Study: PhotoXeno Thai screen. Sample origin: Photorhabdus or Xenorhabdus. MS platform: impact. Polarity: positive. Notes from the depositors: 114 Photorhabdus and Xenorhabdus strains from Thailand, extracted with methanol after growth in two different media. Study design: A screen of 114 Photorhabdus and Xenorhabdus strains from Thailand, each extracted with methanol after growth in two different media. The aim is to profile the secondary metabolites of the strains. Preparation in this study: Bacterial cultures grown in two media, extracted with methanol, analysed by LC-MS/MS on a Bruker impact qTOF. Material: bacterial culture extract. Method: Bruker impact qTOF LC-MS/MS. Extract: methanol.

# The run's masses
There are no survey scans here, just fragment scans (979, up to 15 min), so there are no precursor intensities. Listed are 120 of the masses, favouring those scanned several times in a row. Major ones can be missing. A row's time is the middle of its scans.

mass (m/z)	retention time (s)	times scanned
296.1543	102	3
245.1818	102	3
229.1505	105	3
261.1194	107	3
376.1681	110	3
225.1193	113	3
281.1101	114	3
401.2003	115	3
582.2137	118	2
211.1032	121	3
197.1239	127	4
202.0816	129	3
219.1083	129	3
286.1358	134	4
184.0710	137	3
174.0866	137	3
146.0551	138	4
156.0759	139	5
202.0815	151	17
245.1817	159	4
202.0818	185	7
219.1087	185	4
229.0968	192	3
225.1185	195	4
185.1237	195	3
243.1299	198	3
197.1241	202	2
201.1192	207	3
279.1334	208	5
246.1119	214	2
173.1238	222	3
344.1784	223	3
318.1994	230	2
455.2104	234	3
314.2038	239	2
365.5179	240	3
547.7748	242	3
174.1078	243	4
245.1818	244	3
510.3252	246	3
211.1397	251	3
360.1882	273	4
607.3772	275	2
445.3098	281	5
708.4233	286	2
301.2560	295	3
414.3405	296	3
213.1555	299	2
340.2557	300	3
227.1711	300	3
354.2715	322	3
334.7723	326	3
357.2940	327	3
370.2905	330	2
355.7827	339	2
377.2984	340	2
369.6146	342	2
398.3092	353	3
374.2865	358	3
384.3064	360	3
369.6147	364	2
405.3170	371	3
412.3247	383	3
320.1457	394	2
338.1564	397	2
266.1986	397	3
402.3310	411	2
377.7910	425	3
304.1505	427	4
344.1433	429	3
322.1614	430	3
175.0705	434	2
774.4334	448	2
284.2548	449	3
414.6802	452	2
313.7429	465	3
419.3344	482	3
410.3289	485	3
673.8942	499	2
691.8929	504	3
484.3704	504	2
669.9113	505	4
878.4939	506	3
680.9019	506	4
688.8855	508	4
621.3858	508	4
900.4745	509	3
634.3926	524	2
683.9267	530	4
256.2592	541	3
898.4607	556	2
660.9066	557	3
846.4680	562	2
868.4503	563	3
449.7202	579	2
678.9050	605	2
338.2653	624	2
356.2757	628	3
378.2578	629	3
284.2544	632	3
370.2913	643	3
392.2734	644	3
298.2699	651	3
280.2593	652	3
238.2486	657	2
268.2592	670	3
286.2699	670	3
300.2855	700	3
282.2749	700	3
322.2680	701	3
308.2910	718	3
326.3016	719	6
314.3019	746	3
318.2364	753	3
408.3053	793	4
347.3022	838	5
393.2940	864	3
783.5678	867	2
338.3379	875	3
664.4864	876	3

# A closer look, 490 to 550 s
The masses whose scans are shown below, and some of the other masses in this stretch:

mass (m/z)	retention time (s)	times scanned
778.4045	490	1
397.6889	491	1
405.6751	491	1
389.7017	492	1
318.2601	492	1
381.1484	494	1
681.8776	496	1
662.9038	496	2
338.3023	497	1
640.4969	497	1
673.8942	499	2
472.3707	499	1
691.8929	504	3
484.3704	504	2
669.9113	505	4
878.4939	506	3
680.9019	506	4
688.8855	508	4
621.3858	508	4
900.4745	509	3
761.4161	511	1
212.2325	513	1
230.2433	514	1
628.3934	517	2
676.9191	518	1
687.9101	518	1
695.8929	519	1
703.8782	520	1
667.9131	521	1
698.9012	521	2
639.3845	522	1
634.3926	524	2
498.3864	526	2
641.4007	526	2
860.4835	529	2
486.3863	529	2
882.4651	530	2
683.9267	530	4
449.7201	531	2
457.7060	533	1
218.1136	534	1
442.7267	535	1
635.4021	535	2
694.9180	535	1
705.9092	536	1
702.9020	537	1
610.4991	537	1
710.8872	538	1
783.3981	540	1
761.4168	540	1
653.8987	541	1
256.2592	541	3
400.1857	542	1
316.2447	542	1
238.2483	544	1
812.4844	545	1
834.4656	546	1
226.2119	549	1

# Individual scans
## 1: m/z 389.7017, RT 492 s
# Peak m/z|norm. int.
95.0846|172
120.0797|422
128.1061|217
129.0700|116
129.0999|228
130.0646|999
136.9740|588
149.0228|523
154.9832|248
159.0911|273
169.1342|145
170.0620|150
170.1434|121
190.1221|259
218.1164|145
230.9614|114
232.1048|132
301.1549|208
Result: Low-mass fragments fit 169.1342 C9H17N2O+. Formula: undetermined. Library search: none.

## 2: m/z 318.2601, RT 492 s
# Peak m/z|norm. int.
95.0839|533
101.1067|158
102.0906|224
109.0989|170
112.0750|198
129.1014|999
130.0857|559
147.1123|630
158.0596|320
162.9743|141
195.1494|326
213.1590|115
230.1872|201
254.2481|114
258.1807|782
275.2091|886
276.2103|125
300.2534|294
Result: Low-mass fragments fit 101.1067 C5H13N2+. Formula: undetermined. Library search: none.

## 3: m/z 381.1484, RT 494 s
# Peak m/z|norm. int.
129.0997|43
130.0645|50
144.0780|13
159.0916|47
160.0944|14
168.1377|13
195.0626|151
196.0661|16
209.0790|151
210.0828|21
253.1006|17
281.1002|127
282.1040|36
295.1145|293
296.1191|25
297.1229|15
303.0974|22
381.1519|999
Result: C17H26NaO8+; most likely C17H26O8 as [M+Na]+. No structure assigned.
Possible structures for C17H26O8 [M+Na]+ (probability):
  CC1CCC(=O)OC(C)CC(=O)OC(C)CC(=O)OC(C)CC(=O)O1 (in silico) (15%)
  CCC1CC(=O)OC(C)CC(=O)OC(C)CC(=O)OC(C)CC(=O)O1 (in silico) (5%)
  none of these (80%)
Assigned peaks:
  253.1006: C11H18NaO5+ (C6H8O3 lost)
  381.1519: C17H26NaO8+ precursor

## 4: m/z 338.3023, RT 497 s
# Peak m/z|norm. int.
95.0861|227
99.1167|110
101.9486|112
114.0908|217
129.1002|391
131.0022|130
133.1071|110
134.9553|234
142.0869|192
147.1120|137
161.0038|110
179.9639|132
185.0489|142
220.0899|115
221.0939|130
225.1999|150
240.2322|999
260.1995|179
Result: Tentative composition C21H40NO2+.

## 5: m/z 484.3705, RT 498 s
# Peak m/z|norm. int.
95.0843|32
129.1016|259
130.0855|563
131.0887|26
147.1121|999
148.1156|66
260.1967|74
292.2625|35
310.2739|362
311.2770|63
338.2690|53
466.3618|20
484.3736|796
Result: C26H50N3O5+; most likely C26H49N3O5 as [M+H]+. No structure assigned.
Assigned peaks:
  130.0855: C6H12NO2+
  147.1121: C6H15N2O2+
  310.2739: C19H36NO2+ (C7H14N2O3 lost)
  338.2690: C20H36NO3+ (C6H14N2O2 lost)
  484.3736: C26H50N3O5+ precursor

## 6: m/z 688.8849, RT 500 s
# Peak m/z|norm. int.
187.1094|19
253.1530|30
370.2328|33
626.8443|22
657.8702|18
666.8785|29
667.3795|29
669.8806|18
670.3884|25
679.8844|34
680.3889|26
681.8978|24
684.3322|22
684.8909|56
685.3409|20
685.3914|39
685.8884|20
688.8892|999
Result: Formula: undetermined. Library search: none.

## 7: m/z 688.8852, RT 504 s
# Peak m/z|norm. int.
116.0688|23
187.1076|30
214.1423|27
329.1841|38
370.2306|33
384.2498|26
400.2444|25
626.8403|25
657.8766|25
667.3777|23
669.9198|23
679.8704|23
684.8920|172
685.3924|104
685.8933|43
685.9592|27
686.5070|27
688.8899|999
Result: Low-mass fragments fit 116.0688 C5H10NO2+. Formula: undetermined. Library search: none.

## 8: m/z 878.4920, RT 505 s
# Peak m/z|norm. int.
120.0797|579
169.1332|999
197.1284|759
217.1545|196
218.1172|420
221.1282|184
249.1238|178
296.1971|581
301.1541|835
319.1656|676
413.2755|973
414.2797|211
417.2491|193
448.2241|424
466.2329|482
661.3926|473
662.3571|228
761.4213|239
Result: C46H68N7O10+; most likely C46H67N7O10 as [M+H]+. No structure assigned.
Assigned peaks:
  120.0797: C8H10N+
  169.1332: C9H17N2O+
  197.1284: C10H17N2O2+
  217.1545: C10H21N2O3+
  218.1172: C13H16NO2+
  221.1282: C12H17N2O2+

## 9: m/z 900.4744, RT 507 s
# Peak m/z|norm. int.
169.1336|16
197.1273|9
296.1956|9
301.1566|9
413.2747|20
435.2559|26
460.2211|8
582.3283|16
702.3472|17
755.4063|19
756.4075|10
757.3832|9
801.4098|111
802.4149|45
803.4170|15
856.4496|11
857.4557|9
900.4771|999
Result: Appears at about the same time as scan 8, and the two masses fit one molecule, C46H67N7O10, as [M+H]+ there and [M+Na]+ here. That would make the ion C46H67N7NaO10+.
Possible structures for C46H67N7O10 [M+Na]+ (probability):
  CC(C)C(NC(=O)C(NC(=O)C(NC(=O)C1CCCN1C(=O)C(Cc1ccccc1)NC(=O)C(NC(=O)C(NC(=O)Cc1ccccc1)C(C)C)C(C)O)C(C)C)C(C)C)C(=O)O (in silico) (6%)
  CCCC(=O)NC(Cc1ccccc1)C(=O)NC(C(=O)NC(Cc1ccccc1)C(=O)N1CCCC1C(=O)NC(C(=O)NC(C(=O)NC(C(=O)O)C(C)C)C(C)C)C(C)C)C(C)O (in silico) (5%)
  none of these (89%)
Assigned peaks:
  169.1336: C9H17N2O+
  900.4771: C46H67N7NaO10+ precursor

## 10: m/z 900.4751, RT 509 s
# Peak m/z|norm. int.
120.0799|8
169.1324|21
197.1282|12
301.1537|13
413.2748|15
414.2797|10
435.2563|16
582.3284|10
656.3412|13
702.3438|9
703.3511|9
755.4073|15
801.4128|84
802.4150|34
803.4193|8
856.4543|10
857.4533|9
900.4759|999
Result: Comes out with scan 8, and together they fit one molecule, C46H67N7O10, as [M+H]+ there and [M+Na]+ here. That would make the ion C46H67N7NaO10+.
Possible structures for C46H67N7O10 [M+Na]+ (probability):
  CC(C)C(NC(=O)C(NC(=O)C(NC(=O)C1CCCN1C(=O)C(Cc1ccccc1)NC(=O)C(NC(=O)C(NC(=O)Cc1ccccc1)C(C)C)C(C)O)C(C)C)C(C)C)C(=O)O (in silico) (6%)
  CCCC(=O)NC(Cc1ccccc1)C(=O)NC(C(=O)NC(Cc1ccccc1)C(=O)N1CCCC1C(=O)NC(C(=O)NC(C(=O)NC(C(=O)O)C(C)C)C(C)C)C(C)C)C(C)O (in silico) (5%)
  none of these (89%)
Assigned peaks:
  120.0799: C8H10N+
  169.1324: C9H17N2O+
  900.4759: C46H67N7NaO10+ precursor

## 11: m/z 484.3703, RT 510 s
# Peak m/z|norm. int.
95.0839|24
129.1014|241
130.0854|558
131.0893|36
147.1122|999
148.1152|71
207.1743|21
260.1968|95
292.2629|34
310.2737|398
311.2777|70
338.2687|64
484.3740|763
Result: C26H50N3O5+; most likely C26H49N3O5 as [M+H]+. No structure assigned.
Assigned peaks:
  130.0854: C6H12NO2+
  147.1122: C6H15N2O2+
  310.2737: C19H36NO2+ (C7H14N2O3 lost)
  338.2687: C20H36NO3+ (C6H14N2O2 lost)
  484.3740: C26H50N3O5+ precursor

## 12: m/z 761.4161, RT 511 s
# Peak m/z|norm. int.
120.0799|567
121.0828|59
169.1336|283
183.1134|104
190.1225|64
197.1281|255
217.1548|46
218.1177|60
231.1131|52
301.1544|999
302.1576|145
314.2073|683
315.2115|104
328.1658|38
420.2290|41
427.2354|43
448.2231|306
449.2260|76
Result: Tentative: xentrivalpeptide Q (C41H56N6O8, [M+H]+), CC(C)C(NC(=O)Cc1ccccc1)C(=O)NC1C(=O)NC(Cc2ccccc2)C(=O)N2CCCC2C(=O)NC(C(C)C)C(=O)NC(C(C)C)C(=O)OC1C, or a close isomer.
Assigned peaks:
  120.0799: C8H10N+
  169.1336: C9H17N2O+
  190.1225: C12H16NO+
  197.1281: C10H17N2O2+
  218.1177: C13H16NO2+

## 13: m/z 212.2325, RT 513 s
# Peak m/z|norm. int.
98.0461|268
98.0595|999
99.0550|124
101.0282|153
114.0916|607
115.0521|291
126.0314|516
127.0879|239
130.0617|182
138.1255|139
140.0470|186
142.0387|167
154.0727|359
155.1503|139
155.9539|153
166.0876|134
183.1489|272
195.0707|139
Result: Formula: undetermined. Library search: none.

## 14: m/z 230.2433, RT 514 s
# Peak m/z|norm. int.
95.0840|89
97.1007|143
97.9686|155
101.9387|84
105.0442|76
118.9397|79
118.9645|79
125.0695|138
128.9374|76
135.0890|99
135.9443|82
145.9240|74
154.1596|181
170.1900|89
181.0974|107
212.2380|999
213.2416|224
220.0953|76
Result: Formula: undetermined. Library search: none.

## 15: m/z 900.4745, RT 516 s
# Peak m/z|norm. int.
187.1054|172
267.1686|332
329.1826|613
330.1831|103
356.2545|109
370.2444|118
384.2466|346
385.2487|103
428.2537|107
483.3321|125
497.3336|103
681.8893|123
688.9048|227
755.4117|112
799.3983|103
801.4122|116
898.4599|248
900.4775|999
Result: Comes out with scan 8, and together they fit one molecule, C46H67N7O10, as [M+H]+ there and [M+Na]+ here. The ion is then C46H67N7NaO10+.

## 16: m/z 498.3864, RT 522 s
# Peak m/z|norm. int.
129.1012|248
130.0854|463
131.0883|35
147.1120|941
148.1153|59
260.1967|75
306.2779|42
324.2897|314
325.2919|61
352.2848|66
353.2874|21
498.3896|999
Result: C27H52N3O5+; most likely C27H51N3O5 as [M+H]+. No structure assigned.
Assigned peaks:
  130.0854: C6H12NO2+
  147.1120: C6H15N2O2+
  306.2779: C20H36NO+ (C7H16N2O4 lost)
  324.2897: C20H38NO2+ (C7H14N2O3 lost)
  352.2848: C21H38NO3+ (C6H14N2O2 lost)
  498.3896: C27H52N3O5+ precursor

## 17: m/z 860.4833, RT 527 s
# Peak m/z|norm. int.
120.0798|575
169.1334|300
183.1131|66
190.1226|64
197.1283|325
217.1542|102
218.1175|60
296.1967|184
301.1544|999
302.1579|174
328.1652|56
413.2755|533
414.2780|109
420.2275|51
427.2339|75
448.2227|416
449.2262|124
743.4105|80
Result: Tentatively xentrivalpeptide A, CC(C)C(NC(=O)Cc1ccccc1)C(=O)NC1C(=O)NC(Cc2ccccc2)C(=O)N2CCCC2C(=O)NC(C(C)C)C(=O)NC(C(C)C)C(=O)NC(C(C)C)C(=O)OC1C or a related isomer (C46H65N7O9, [M+H]+).
Possible structures for C46H65N7O9 [M+H]+ (probability):
  xentrivalpeptide A, CC(C)C(NC(=O)Cc1ccccc1)C(=O)NC1C(=O)NC(Cc2ccccc2)C(=O)N2CCCC2C(=O)NC(C(C)C)C(=O)NC(C(C)C)C(=O)NC(C(C)C)C(=O)OC1C (14%)
  none of these (86%)
Assigned peaks:
  120.0798: C8H10N+
  169.1334: C9H17N2O+
  183.1131: C9H15N2O2+
  190.1226: C12H16NO+
  197.1283: C10H17N2O2+
  217.1542: C10H21N2O3+
  218.1175: C13H16NO2+

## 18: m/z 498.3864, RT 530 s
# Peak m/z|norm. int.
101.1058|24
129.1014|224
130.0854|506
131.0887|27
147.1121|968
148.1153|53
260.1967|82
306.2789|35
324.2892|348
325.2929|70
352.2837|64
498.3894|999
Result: C27H52N3O5+; most likely C27H51N3O5 as [M+H]+. No structure assigned.
Assigned peaks:
  130.0854: C6H12NO2+
  147.1121: C6H15N2O2+
  324.2892: C20H38NO2+ (C7H14N2O3 lost)
  352.2837: C21H38NO3+ (C6H14N2O2 lost)
  498.3894: C27H52N3O5+ precursor

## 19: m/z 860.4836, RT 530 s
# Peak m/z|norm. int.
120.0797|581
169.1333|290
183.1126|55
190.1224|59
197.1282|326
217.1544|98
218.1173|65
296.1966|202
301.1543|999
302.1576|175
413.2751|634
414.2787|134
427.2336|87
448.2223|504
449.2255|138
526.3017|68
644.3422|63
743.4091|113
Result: Tentatively xentrivalpeptide A, CC(C)C(NC(=O)Cc1ccccc1)C(=O)NC1C(=O)NC(Cc2ccccc2)C(=O)N2CCCC2C(=O)NC(C(C)C)C(=O)NC(C(C)C)C(=O)NC(C(C)C)C(=O)OC1C or a related isomer (C46H65N7O9, [M+H]+).
Possible structures for C46H65N7O9 [M+H]+ (probability):
  xentrivalpeptide A, CC(C)C(NC(=O)Cc1ccccc1)C(=O)NC1C(=O)NC(Cc2ccccc2)C(=O)N2CCCC2C(=O)NC(C(C)C)C(=O)NC(C(C)C)C(=O)NC(C(C)C)C(=O)OC1C (14%)
  none of these (86%)
Assigned peaks:
  120.0797: C8H10N+
  169.1333: C9H17N2O+
  183.1126: C9H15N2O2+
  190.1224: C12H16NO+
  197.1282: C10H17N2O2+
  217.1544: C10H21N2O3+
  218.1173: C13H16NO2+

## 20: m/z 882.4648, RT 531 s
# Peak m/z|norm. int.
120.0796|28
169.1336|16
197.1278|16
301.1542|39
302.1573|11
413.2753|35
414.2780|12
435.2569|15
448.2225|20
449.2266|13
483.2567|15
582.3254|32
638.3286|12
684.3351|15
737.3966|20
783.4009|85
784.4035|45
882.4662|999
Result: Comes out with scan 17, and the two masses fit one molecule, C46H65N7O9, as [M+H]+ there and [M+Na]+ here. xentrivalpeptide A, CC(C)C(NC(=O)Cc1ccccc1)C(=O)NC1C(=O)NC(Cc2ccccc2)C(=O)N2CCCC2C(=O)NC(C(C)C)C(=O)NC(C(C)C)C(=O)NC(C(C)C)C(=O)OC1C or a close isomer (C46H65N7O9, [M+Na]+).
Possible structures for C46H65N7O9 [M+Na]+ (probability):
  xentrivalpeptide A, CC(C)C(NC(=O)Cc1ccccc1)C(=O)NC1C(=O)NC(Cc2ccccc2)C(=O)N2CCCC2C(=O)NC(C(C)C)C(=O)NC(C(C)C)C(=O)NC(C(C)C)C(=O)OC1C (43%)
  none of these (57%)
Assigned peaks:
  169.1336: C9H17N2O+
  882.4662: C46H65N7NaO9+ precursor

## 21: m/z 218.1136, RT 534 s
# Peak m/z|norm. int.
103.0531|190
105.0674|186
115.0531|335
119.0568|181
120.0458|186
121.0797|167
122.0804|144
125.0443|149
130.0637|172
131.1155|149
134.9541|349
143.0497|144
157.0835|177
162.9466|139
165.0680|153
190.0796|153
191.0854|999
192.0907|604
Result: Formula: undetermined. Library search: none.

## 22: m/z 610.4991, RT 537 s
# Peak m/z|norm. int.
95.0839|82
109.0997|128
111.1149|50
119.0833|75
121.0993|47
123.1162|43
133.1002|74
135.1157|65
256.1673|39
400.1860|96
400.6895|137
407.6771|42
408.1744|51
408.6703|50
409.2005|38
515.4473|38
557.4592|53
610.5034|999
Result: Tentative composition C36H68NO6+.
Assigned peaks:
  95.0839: C7H11+
  109.0997: C8H13+
  111.1149: C8H15+
  119.0833: C9H11+
  121.0993: C9H13+
  123.1162: C9H15+
  133.1002: C10H13+
  135.1157: C10H15+
  256.1673: C17H22NO+
  515.4473: C34H59O3+
  610.5034: C36H68NO6+ precursor

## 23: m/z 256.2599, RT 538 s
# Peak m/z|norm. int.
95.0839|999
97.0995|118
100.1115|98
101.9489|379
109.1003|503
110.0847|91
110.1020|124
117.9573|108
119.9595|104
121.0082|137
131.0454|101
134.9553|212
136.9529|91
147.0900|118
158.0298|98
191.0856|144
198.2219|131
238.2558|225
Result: Tentative composition C16H34NO+. Another ion of the same compound would help confirm this.
Assigned peaks:
  95.0839: C7H11+
  97.0995: C7H13+ (C9H21NO lost)
  100.1115: C6H14N+ (C10H20O lost)
  109.1003: C8H13+
  198.2219: C13H28N+ (C3H6O lost)

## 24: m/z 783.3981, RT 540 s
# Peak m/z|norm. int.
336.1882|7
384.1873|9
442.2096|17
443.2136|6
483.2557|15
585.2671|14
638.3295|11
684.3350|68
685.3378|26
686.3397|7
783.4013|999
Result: C41H56N6NaO8+; most likely C41H56N6O8 as [M+Na]+. No structure assigned. Another ion of the same compound would help confirm this.

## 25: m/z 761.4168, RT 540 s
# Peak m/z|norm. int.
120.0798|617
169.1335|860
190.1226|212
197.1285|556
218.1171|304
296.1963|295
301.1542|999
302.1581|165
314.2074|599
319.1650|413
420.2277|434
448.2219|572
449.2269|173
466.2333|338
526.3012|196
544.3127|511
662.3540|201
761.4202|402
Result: Elutes with scan 24, and together they fit one molecule, C41H56N6O8, as [M+Na]+ there and [M+H]+ here. The ion is then C41H57N6O8+.
Possible structures for C41H56N6O8 [M+H]+ (probability):
  xentrivalpeptide Q, CC(C)C(NC(=O)Cc1ccccc1)C(=O)NC1C(=O)NC(Cc2ccccc2)C(=O)N2CCCC2C(=O)NC(C(C)C)C(=O)NC(C(C)C)C(=O)OC1C (13%)
  none of these (87%)
Assigned peaks:
  120.0798: C8H10N+
  169.1335: C9H17N2O+
  190.1226: C12H16NO+
  197.1285: C10H17N2O2+
  218.1171: C13H16NO2+
  662.3540: C36H48N5O7+ (C5H9NO lost)
  761.4202: C41H57N6O8+ precursor

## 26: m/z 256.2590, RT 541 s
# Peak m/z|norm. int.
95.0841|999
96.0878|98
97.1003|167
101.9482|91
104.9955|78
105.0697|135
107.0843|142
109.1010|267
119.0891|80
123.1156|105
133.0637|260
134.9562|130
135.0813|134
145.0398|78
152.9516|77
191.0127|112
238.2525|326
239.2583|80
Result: Ranked ion formulas (unconfirmed): C16H34NO+, score 0.25. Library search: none.

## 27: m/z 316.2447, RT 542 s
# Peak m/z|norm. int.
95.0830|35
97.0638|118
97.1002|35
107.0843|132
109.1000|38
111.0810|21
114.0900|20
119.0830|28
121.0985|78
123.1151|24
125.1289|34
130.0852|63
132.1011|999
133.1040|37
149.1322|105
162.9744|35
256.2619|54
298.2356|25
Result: Precursor ion composition C17H34NO4+; no structure assigned.
Assigned peaks:
  97.0638: C6H9O+
  107.0843: C8H11+
  130.0852: C6H12NO2+ (C11H22O2 lost)
  132.1011: C6H14NO2+ (C11H20O2 lost)
  149.1322: C11H17+

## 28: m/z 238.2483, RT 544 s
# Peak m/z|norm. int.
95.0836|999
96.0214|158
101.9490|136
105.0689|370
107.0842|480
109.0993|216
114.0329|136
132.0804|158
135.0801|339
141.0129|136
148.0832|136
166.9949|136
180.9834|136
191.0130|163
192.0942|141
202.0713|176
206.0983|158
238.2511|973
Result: Tentative composition C16H32N+. This scan alone may not settle the call. Much of the strong signal is not assigned to this ion.

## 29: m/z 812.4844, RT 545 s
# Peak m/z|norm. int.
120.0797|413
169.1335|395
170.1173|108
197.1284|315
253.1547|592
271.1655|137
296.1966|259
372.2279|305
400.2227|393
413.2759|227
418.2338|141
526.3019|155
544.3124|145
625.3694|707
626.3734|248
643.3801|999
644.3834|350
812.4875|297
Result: Tentatively Xentrivalpeptide D, CCCC(=O)NC(C(=O)NC1C(=O)NC(Cc2ccccc2)C(=O)N2CCCC2C(=O)NC(C(C)C)C(=O)NC(C(C)C)C(=O)NC(C(C)C)C(=O)OC1C)C(C)C or a related isomer (C42H65N7O9, [M+H]+).
Possible structures for C42H65N7O9 [M+H]+ (probability):
  Xentrivalpeptide D, CCCC(=O)NC(C(=O)NC1C(=O)NC(Cc2ccccc2)C(=O)N2CCCC2C(=O)NC(C(C)C)C(=O)NC(C(C)C)C(=O)NC(C(C)C)C(=O)OC1C)C(C)C (26%)
  none of these (74%)
Assigned peaks:
  120.0797: C8H10N+
  169.1335: C9H17N2O+
  170.1173: C9H16NO2+
  197.1284: C10H17N2O2+
  812.4875: C42H66N7O9+ precursor

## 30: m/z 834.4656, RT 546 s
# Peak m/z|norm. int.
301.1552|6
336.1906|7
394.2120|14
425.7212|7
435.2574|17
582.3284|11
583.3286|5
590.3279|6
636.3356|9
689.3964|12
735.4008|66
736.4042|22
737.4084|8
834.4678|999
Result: Comes out with scan 29, and the two masses fit one molecule, C42H65N7O9, as [M+H]+ there and [M+Na]+ here. Tentatively Xentrivalpeptide D, CCCC(=O)NC(C(=O)NC1C(=O)NC(Cc2ccccc2)C(=O)N2CCCC2C(=O)NC(C(C)C)C(=O)NC(C(C)C)C(=O)NC(C(C)C)C(=O)OC1C)C(C)C or a related isomer (C42H65N7O9, [M+Na]+). Another ion of the same compound would help confirm this.

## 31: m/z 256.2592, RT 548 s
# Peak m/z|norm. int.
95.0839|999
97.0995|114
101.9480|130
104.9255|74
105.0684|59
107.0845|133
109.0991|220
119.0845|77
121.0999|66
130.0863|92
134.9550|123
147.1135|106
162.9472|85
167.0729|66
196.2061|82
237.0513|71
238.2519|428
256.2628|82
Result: Ranked ion formulas (unconfirmed): C16H34NO+, score 0.75. The first would be C16H33NO as [M+H]+. If C16H34NO+: fragments: 238.2519 C16H32N+, 196.2061 C13H26N+, 121.0999 C9H13+, 109.0991 C8H13+, 107.0845 C8H11+, 97.0995 C7H13+, 95.0839 C7H11+. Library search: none.

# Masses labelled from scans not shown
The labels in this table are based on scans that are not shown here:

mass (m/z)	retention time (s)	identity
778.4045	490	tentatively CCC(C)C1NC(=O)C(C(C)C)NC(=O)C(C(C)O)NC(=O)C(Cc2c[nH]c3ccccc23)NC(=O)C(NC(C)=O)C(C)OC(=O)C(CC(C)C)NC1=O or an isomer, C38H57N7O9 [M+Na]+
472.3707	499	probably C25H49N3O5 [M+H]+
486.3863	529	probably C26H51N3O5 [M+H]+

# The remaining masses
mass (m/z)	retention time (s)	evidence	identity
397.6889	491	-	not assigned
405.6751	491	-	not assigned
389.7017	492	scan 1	not assigned
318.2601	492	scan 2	not assigned
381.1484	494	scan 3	probably C17H26O8 [M+Na]+
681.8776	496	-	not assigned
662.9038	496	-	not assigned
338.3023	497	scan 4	tentatively C21H40NO2+
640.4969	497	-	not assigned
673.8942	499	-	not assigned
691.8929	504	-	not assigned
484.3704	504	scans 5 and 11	probably C26H49N3O5 [M+H]+
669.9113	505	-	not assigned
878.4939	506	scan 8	probably C46H67N7O10 [M+H]+
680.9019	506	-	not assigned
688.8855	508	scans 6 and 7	not assigned
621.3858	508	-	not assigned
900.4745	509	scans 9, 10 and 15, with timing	probably [M+Na]+ of the molecule that gives 878.4939 (C46H67N7O10)
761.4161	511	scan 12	tentatively xentrivalpeptide Q or an isomer, C41H56N6O8 [M+H]+
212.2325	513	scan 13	not assigned
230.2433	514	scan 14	not assigned
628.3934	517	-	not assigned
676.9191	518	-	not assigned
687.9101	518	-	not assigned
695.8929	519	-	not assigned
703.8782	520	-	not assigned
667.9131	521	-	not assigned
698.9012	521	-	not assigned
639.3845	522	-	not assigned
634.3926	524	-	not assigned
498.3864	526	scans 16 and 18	probably C27H51N3O5 [M+H]+
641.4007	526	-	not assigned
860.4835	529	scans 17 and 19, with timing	probably [M+H]+ of the molecule that gives 882.4651 (xentrivalpeptide A or an isomer)
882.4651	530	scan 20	xentrivalpeptide A or an isomer, C46H65N7O9 [M+Na]+
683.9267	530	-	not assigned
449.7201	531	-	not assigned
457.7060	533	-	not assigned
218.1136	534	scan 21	not assigned
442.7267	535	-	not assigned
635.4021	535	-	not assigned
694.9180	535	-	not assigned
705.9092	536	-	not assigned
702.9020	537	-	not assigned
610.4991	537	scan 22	tentatively C36H68NO6+
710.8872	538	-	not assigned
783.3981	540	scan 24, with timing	probably [M+Na]+ of the molecule that gives 761.4168 (C41H56N6O8)
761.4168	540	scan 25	probably C41H56N6O8 [M+H]+
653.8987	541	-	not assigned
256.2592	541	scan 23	tentatively C16H34NO+
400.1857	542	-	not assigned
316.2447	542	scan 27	C17H34NO4+
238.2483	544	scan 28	tentatively C16H32N+ (the spectrum may be mixed)
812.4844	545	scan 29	tentatively Xentrivalpeptide D or an isomer, C42H65N7O9 [M+H]+
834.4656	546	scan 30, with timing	probably [M+Na]+ of the molecule that gives 812.4844 (tentatively Xentrivalpeptide D or an isomer)
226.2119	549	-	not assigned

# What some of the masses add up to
- At 506 s, 2 masses probably come from one molecule, C46H67N7O10: 878.4939 [M+H]+ and 900.4745 [M+Na]+.
- At 530 s, 2 masses probably come from one molecule, xentrivalpeptide A or an isomer (C46H65N7O9): 882.4651 [M+Na]+ and 860.4835 [M+H]+.
- At 540 s, 2 masses probably come from one molecule, C41H56N6O8: 761.4168 [M+H]+ and 783.3981 [M+Na]+.
- At 545 s, 2 masses probably come from one molecule, tentatively Xentrivalpeptide D or an isomer (C42H65N7O9): 812.4844 [M+H]+ and 834.4656 [M+Na]+.